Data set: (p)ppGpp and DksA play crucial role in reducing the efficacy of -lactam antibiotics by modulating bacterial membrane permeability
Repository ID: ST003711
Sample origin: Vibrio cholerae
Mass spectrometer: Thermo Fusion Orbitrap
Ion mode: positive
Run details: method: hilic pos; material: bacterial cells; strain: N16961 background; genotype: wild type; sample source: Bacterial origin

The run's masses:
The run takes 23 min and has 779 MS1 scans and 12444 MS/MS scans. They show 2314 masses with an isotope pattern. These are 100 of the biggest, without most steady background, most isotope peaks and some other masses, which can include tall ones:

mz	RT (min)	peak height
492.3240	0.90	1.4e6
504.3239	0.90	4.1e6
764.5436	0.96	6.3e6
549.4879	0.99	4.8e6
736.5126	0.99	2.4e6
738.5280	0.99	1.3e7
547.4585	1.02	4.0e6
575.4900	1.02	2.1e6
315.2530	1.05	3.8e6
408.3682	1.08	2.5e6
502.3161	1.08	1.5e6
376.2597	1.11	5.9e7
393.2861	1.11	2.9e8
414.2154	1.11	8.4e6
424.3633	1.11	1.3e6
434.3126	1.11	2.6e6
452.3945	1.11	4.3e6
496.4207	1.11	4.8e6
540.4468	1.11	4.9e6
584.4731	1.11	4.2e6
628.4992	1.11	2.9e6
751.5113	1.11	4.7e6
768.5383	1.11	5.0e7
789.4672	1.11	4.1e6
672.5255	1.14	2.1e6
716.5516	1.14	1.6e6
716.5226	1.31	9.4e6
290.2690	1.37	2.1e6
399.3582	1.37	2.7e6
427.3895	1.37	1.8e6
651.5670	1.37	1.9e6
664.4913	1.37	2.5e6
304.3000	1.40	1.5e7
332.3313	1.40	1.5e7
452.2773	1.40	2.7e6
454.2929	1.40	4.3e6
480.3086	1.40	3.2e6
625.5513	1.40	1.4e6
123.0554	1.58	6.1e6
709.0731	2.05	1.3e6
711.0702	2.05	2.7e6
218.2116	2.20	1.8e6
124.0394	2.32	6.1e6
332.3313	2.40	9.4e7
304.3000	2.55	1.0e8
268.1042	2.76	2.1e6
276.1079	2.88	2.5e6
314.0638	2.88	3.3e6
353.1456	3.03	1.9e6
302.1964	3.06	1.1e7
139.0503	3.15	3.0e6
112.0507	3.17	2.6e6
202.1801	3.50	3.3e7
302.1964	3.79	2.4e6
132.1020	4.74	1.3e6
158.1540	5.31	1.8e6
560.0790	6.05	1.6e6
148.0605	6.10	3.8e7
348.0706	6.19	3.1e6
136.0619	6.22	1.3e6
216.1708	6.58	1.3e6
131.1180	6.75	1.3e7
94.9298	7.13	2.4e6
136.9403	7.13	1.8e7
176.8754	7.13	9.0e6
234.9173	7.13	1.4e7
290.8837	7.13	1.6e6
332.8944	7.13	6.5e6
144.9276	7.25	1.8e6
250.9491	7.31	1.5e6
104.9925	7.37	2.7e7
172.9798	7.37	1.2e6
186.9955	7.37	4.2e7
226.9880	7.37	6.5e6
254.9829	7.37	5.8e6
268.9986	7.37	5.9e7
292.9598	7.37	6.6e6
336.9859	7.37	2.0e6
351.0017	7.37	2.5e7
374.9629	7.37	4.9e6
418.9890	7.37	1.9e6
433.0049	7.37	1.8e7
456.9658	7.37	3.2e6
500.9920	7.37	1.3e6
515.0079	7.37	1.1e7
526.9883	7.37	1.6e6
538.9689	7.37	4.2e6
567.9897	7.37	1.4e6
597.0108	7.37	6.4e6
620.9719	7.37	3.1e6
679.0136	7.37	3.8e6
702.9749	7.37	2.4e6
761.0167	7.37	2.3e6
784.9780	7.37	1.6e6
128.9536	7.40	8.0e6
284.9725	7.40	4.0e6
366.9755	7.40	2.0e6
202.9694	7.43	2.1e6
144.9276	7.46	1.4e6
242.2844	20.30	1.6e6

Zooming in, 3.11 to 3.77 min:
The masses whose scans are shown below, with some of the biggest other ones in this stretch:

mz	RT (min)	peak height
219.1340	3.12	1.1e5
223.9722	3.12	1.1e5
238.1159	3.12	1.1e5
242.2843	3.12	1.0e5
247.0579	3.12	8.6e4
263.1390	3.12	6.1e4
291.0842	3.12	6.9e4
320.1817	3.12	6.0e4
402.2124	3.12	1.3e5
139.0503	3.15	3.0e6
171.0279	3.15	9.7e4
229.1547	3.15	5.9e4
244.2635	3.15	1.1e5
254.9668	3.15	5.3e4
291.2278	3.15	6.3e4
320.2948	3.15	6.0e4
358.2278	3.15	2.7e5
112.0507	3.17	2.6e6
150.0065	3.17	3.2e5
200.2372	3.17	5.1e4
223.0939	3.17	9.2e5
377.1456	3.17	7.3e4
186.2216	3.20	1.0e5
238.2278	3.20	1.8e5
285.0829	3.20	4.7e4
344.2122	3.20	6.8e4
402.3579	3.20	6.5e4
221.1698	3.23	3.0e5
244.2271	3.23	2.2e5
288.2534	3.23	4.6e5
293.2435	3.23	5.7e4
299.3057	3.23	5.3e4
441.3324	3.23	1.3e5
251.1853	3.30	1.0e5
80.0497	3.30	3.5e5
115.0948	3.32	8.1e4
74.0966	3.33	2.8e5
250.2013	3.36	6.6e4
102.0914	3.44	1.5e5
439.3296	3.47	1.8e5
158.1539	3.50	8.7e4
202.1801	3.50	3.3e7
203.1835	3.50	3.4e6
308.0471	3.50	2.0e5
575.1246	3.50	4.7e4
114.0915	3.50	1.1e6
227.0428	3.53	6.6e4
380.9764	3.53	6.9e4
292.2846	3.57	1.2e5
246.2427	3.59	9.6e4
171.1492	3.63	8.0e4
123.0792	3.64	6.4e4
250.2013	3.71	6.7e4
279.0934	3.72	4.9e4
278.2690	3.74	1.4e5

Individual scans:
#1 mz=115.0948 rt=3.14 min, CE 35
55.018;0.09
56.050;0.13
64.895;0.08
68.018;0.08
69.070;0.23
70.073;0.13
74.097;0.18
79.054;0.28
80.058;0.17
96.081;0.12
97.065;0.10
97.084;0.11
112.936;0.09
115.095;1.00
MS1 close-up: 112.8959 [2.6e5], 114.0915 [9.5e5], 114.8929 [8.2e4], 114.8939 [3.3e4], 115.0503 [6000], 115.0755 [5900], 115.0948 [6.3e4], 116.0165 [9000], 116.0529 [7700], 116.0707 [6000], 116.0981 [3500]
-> [M+H]+ of C6H11NO; best candidate, uncertain: Caprolactam, OC1=NCCCCC1. What was isolated is the M+1 isotope of that ion. Confidence 0.68. The spectrum may be mixed.

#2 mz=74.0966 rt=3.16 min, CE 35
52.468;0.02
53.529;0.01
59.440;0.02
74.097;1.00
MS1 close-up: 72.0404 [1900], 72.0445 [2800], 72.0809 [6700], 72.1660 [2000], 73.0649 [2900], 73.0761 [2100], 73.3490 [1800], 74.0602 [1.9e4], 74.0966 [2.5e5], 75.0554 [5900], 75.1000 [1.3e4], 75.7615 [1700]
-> Ion formula probably C4H12N+. This scan alone may not settle the call.

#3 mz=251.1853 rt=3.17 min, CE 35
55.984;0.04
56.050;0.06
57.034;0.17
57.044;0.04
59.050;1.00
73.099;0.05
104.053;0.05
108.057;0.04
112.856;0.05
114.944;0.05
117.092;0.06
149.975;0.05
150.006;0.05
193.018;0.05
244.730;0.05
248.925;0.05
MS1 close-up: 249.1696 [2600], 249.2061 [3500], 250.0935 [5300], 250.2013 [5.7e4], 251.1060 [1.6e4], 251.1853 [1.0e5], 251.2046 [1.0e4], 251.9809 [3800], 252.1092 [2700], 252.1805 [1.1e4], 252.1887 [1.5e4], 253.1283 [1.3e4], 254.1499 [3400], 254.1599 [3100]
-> [M+H]+ of C12H26O5; best candidate, uncertain: Tetrapropylene glycol, CC(O)COC(C)COC(C)COC(C)CO. This scan alone may not settle the call. Confidence 0.60.
Fragment ions:
- 57.034 C3H5O+
- 59.050 C3H7O+ loss of C9H20O4
- 117.092 C6H13O2+ loss of C6H14O3
Structure candidates for C12H26O5 [M+H]+, most likely first:
- Tetrapropylene glycol, CC(O)COC(C)COC(C)COC(C)CO (0.60)
- CC(O)COC(C)COCC(C)OCC(C)O (0.06)
- CCC(O)OC(C)COCC(C)OC(O)CC (0.03)
- not listed (0.31)

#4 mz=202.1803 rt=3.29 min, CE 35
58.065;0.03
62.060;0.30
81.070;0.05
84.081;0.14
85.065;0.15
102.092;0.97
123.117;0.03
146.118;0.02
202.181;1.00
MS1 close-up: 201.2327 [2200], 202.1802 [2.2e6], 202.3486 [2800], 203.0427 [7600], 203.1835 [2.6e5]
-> C11H23NO2, seen as [M+H]+. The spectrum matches 4-Hydroxy-1-(2-hydroxyethyl)-2,2,6,6-tetramethylpiperidine, CC1(C)CC(O)CC(C)(C)N1CCO (MSI level 2).
Fragment ions:
- 62.060 C2H8NO+ loss of C9H16O
- 81.070 C6H9+
- 84.081 C5H10N+ tetrahydropyridinium (piperidine type)
- 85.065 C5H9O+ loss of C6H15NO
- 102.092 C5H12NO+ loss of C6H12O
- 123.117 C9H15+
- 202.181 C11H24NO2+ precursor

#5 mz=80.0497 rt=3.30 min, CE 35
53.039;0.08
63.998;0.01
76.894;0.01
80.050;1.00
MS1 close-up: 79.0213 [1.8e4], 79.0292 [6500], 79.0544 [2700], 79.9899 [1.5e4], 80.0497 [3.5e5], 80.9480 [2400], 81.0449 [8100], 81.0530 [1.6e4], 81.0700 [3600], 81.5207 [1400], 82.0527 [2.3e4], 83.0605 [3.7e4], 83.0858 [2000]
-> The ion is C5H6N+. May be an in-source fragment. Confidence 1.00.
Fragment ions:
- 53.039 C4H5+ loss of HCN
- 80.050 C5H6N+ precursor

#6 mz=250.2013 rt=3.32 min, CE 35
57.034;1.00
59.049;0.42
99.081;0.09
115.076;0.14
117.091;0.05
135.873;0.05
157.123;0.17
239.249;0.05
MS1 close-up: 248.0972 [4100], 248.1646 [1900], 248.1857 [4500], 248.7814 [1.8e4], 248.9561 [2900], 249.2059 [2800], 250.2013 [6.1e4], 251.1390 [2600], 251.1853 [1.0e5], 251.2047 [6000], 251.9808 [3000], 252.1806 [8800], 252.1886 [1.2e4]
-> Ion formula probably C12H28NO4+. Confidence 0.67.
Fragment ions:
- 57.034 C3H5O+
- 59.049 C3H7O+ loss of C9H21NO3
- 99.081 C6H11O+
- 115.076 C6H11O2+
- 117.091 C6H13O2+ loss of C6H15NO2
- 157.123 C9H17O2+

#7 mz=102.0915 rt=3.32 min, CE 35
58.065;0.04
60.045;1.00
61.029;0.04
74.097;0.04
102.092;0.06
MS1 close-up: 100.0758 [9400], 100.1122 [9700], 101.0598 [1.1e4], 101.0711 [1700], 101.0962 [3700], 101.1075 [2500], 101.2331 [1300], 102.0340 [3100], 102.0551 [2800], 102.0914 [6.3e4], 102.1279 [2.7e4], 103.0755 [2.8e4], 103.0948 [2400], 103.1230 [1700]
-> The ion is C5H12NO+. May be an in-source fragment. Confidence 1.00.
Fragment ions:
- 58.065 C3H8N+ loss of C2H4O
- 60.045 C2H6NO+ loss of C3H6
- 74.097 C4H12N+ loss of CO
- 102.092 C5H12NO+ precursor

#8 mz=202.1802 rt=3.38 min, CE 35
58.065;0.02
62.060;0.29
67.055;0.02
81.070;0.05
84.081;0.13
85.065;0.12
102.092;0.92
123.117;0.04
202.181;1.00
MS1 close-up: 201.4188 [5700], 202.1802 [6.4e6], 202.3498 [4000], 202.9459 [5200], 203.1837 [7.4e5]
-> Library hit: 4-Hydroxy-1-(2-hydroxyethyl)-2,2,6,6-tetramethylpiperidine; C11H23NO2; [M+H]+; CC1(C)CC(O)CC(C)(C)N1CCO.
Fragment ions:
- 62.060 C2H8NO+ loss of C9H16O
- 67.055 C5H7+
- 81.070 C6H9+
- 84.081 C5H10N+ tetrahydropyridinium (piperidine type)
- 85.065 C5H9O+ loss of C6H15NO
- 102.092 C5H12NO+ loss of C6H12O
- 123.117 C9H15+
- 202.181 C11H24NO2+ precursor

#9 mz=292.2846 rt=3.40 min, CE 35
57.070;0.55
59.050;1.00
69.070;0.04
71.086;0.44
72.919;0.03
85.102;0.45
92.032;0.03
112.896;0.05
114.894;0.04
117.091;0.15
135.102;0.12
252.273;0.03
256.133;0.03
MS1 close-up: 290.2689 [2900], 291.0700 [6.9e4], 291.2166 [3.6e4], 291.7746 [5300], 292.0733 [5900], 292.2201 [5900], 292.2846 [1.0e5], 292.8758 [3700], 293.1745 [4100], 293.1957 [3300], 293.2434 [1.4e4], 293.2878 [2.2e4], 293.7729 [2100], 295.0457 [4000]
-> C16H38NO3+; most likely C16H34O3 as [M+NH4]+. No structure assigned. Confidence 0.95.
Fragment ions:
- 57.070 C4H9+
- 59.050 C3H7O+
- 71.086 C5H11+
- 85.102 C6H13+
- 117.091 C6H13O2+
- 135.102 C6H15O3+ loss of C10H23N

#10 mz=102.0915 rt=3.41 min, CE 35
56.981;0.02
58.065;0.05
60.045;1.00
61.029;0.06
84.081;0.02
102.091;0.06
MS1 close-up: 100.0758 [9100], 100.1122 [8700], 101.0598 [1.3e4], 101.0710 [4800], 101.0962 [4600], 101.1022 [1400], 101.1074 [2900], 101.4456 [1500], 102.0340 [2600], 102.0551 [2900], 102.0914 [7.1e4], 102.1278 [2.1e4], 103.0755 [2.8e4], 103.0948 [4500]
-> The ion is C5H12NO+. May be an in-source fragment. Confidence 1.00.
Fragment ions:
- 58.065 C3H8N+ loss of C2H4O
- 60.045 C2H6NO+ loss of C3H6
- 102.091 C5H12NO+ precursor

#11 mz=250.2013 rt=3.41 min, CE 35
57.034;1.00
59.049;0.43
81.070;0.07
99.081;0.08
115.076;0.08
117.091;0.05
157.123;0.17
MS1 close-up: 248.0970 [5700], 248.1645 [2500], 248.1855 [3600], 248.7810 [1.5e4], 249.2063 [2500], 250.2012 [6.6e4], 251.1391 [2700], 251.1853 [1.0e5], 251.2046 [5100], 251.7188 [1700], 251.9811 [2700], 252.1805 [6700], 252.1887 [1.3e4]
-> Ion formula probably C12H28NO4+. Confidence 0.67.
Fragment ions:
- 57.034 C3H5O+
- 59.049 C3H7O+ loss of C9H21NO3
- 81.070 C6H9+
- 99.081 C6H11O+
- 115.076 C6H11O2+
- 117.091 C6H13O2+ loss of C6H15NO2
- 157.123 C9H17O2+

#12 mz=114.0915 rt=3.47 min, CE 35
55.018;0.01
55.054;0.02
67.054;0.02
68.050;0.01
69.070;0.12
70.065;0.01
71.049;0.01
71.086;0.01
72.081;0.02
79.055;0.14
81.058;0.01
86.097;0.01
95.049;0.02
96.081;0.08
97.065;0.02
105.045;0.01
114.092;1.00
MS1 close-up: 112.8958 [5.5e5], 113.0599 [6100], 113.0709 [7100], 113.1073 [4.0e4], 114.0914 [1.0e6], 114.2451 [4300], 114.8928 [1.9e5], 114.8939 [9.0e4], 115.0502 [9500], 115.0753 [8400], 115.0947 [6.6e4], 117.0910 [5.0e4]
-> The ion is C6H12NO+. Confidence 1.00.
Fragment ions:
- 55.018 C3H3O+ loss of C3H9N
- 55.054 C4H7+ loss of C2H5NO
- 67.054 C5H7+ loss of CH5NO
- 68.050 C4H6N+ loss of C2H6O
- 69.070 C5H9+ loss of CH3NO
- 70.065 C4H8N+ loss of C2H4O
- 71.049 C4H7O+ loss of C2H5N
- 71.086 C5H11+ loss of HNCO
- 72.081 C4H10N+ loss of C2H2O
- 79.055 C6H7+ loss of H2O + NH3
- 86.097 C5H12N+ loss of CO
- 96.081 C6H10N+ loss of H2O
- 97.065 C6H9O+ loss of NH3
- 114.092 C6H12NO+ precursor

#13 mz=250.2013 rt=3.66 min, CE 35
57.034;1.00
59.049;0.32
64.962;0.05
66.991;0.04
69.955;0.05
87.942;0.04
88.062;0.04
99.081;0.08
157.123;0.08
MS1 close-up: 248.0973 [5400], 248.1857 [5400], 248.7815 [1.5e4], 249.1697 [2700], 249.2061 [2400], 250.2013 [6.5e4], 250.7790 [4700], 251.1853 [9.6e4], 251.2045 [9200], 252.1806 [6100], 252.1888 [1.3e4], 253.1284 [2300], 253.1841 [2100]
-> Ion formula probably C12H28NO4+. Confidence 0.67.
Fragment ions:
- 57.034 C3H5O+
- 59.049 C3H7O+ loss of C9H21NO3
- 99.081 C6H11O+
- 157.123 C9H17O2+
Structure candidates for C12H24O4 [M+NH4]+, most likely first:
- C=CCOCC(C)OCC(C)OCC(C)O (0.31)
- 2-[2-(2-prop-2-enoxypropoxy)propoxy]propan-1-ol, C=CCOC(C)COC(C)COC(C)CO (0.05)
- not listed (0.64)

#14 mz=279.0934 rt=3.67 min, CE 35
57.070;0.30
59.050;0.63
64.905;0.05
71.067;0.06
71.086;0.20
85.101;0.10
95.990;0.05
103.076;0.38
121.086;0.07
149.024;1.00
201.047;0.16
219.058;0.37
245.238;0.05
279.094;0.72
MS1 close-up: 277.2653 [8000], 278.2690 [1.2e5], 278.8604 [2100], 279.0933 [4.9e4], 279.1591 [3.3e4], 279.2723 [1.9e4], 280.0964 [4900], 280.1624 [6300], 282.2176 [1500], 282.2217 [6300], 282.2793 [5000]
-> Ion formula probably C18H16OP+. The spectrum may be mixed.

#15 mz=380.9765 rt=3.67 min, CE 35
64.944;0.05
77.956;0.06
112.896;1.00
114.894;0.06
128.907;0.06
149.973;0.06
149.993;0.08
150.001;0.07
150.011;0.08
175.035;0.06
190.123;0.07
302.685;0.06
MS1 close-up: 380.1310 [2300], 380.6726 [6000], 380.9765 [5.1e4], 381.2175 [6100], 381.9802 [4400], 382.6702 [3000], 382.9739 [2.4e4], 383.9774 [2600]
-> Reads as inorganic or metal-containing ion. Confidence 0.80.

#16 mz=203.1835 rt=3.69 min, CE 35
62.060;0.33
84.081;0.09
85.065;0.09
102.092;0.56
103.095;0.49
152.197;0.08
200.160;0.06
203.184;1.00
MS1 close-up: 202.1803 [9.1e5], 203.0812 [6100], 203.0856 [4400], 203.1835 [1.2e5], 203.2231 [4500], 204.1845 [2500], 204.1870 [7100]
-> The ion is C11H24NO2+. Confidence 0.98. Class: Piperidines. What was isolated is the M+1 isotope of that ion.

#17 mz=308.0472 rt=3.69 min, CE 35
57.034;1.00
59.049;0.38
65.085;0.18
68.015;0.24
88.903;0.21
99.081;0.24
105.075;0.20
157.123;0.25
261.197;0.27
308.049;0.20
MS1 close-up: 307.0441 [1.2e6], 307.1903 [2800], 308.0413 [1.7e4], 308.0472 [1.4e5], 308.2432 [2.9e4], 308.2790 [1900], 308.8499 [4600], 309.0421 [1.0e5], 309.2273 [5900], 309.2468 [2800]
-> Tentatively Inosine, O=c1nc[nH]c2c1ncn2C1OC(CO)C(O)C1O or a related isomer (C10H12N4O5, [M+K]+). What was isolated is the M+1 isotope of that ion. Confidence 0.66.

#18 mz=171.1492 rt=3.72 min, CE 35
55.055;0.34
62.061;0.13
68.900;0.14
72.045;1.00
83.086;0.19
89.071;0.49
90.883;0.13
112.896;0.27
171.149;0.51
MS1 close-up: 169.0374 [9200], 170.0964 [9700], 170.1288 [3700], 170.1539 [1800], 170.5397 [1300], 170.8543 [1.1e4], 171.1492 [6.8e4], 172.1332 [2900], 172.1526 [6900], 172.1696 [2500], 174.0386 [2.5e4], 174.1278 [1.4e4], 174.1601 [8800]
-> [M+H]+ of C9H18N2O; best candidate, uncertain: 3-Cyclohexyl-1,1-dimethylurea, CN(C)C(=O)NC1CCCCC1. Confidence 0.59.
Fragment ions:
- 55.055 C4H7+ loss of C5H12N2O
- 62.061 C2H8NO+ loss of C7H11N
- 72.045 C3H6NO+ loss of C6H13N
- 83.086 C6H11+ loss of C3H8N2O
- 89.071 C3H9N2O+ loss of C6H10
- 171.149 C9H19N2O+ precursor
Structure candidates for C9H18N2O [M+H]+, most likely first:
- 3-Cyclohexyl-1,1-dimethylurea, CN(C)C(=O)NC1CCCCC1 (0.59)
- N,N,4,4,6-pentamethyl-5,6-dihydro-1,3-oxazin-2-amine, CC1CC(C)(C)N=C(N(C)C)O1 (0.05)
- not listed (0.36)

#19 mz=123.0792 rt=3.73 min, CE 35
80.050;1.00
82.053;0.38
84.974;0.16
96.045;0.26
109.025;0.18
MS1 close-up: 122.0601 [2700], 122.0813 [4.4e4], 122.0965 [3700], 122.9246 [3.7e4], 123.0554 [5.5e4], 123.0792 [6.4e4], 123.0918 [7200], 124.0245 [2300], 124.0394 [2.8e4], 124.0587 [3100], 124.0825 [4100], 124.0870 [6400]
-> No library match. Formula: undetermined. Fragments with one fitting formula: 80.050 C5H6N+. The spectrum may be mixed.

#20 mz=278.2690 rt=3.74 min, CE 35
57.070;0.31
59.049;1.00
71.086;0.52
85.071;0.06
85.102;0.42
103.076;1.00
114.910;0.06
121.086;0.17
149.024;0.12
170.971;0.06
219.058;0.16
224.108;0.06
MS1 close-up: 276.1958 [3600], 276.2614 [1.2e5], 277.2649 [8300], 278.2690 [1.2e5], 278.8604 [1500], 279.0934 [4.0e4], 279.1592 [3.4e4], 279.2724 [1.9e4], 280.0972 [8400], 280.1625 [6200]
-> Tentatively 1-[2-(2-methoxyethoxy)ethoxy]decane, CCCCCCCCCCOCCOCCOC or a related isomer (C15H32O3, [M+NH4]+). Confidence 0.52. Class: Organooxygen compounds.
Fragment ions:
- 57.070 C4H9+
- 59.049 C3H7O+
- 71.086 C5H11+
- 85.102 C6H13+
- 103.076 C5H11O2+
- 121.086 C5H13O3+ loss of C10H23N

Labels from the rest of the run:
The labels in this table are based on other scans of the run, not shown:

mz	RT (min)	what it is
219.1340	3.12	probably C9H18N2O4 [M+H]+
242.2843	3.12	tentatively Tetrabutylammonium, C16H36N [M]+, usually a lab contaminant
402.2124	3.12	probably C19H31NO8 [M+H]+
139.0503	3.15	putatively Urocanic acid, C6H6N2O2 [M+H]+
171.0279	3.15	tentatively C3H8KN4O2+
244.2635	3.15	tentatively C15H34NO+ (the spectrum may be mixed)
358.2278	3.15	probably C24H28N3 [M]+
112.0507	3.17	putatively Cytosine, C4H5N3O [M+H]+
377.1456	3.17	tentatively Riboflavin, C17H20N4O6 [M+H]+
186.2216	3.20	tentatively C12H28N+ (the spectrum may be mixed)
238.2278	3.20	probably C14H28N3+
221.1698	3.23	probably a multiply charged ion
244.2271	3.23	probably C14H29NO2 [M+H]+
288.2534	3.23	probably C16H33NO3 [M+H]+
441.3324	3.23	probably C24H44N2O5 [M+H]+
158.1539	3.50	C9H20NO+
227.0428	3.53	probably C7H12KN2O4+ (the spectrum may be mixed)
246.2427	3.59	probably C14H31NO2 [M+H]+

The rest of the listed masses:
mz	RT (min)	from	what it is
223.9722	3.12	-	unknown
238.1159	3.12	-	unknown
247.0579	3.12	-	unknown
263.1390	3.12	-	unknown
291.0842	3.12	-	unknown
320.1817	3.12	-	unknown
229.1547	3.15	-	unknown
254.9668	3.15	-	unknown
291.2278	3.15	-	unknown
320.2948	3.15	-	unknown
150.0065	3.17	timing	probably [M+K]+ of the molecule that gives 112.0507 (putatively Cytosine)
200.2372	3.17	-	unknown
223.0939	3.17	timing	probably [2M+H]+ of the molecule that gives 112.0507 (putatively Cytosine)
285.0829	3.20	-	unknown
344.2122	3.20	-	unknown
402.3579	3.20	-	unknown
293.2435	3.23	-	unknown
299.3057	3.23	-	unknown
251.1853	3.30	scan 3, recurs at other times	tentatively Tetrapropylene glycol, C12H26O5 [M+H]+, usually a lab contaminant (perhaps background, or a peak's tail)
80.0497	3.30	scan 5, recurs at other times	C5H6N+ (perhaps background, or a peak's tail)
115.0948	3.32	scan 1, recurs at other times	perhaps an isotope peak of C6H12NO+ (perhaps background, or a peak's tail)
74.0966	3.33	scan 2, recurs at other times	tentatively C4H12N+ (perhaps background, or a peak's tail)
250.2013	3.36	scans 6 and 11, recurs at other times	tentatively C12H28NO4+ (perhaps background, or a peak's tail)
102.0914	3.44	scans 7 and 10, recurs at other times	C5H12NO+ (perhaps background, or a peak's tail)
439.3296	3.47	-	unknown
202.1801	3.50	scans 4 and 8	putatively 4-Hydroxy-1-(2-hydroxyethyl)-2,2,6,6-tetramethylpiperidine, C11H23NO2 [M+H]+, usually a lab contaminant
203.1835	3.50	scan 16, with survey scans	probably an isotope peak of 202.1801
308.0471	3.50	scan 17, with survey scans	probably an isotope peak of 307.0440
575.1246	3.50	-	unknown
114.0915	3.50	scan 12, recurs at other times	C6H12NO+ (perhaps background, or a peak's tail)
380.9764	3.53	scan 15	probably an inorganic or metal-containing ion
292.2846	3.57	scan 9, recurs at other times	probably C16H34O3 [M+NH4]+ (perhaps background, or a peak's tail)
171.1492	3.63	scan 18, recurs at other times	tentatively 3-Cyclohexyl-1,1-dimethylurea, C9H18N2O [M+H]+ (perhaps background, or a peak's tail)
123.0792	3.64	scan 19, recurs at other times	unknown (perhaps background, or a peak's tail)
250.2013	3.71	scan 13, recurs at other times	tentatively C12H28NO4+ (perhaps background, or a peak's tail)
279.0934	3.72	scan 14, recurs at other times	tentatively C18H16OP+ (the spectrum may be mixed) (perhaps background, or a peak's tail)
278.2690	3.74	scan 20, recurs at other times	tentatively 1-[2-(2-methoxyethoxy)ethoxy]decane or an isomer, C15H32O3 [M+NH4]+, usually a lab contaminant (perhaps background, or a peak's tail)

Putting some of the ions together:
- At 3.17 min, 3 masses probably come from one molecule, putatively Cytosine (C4H5N3O): 112.0507 [M+H]+, 150.0065 [M+K]+ and 223.0939 [2M+H]+.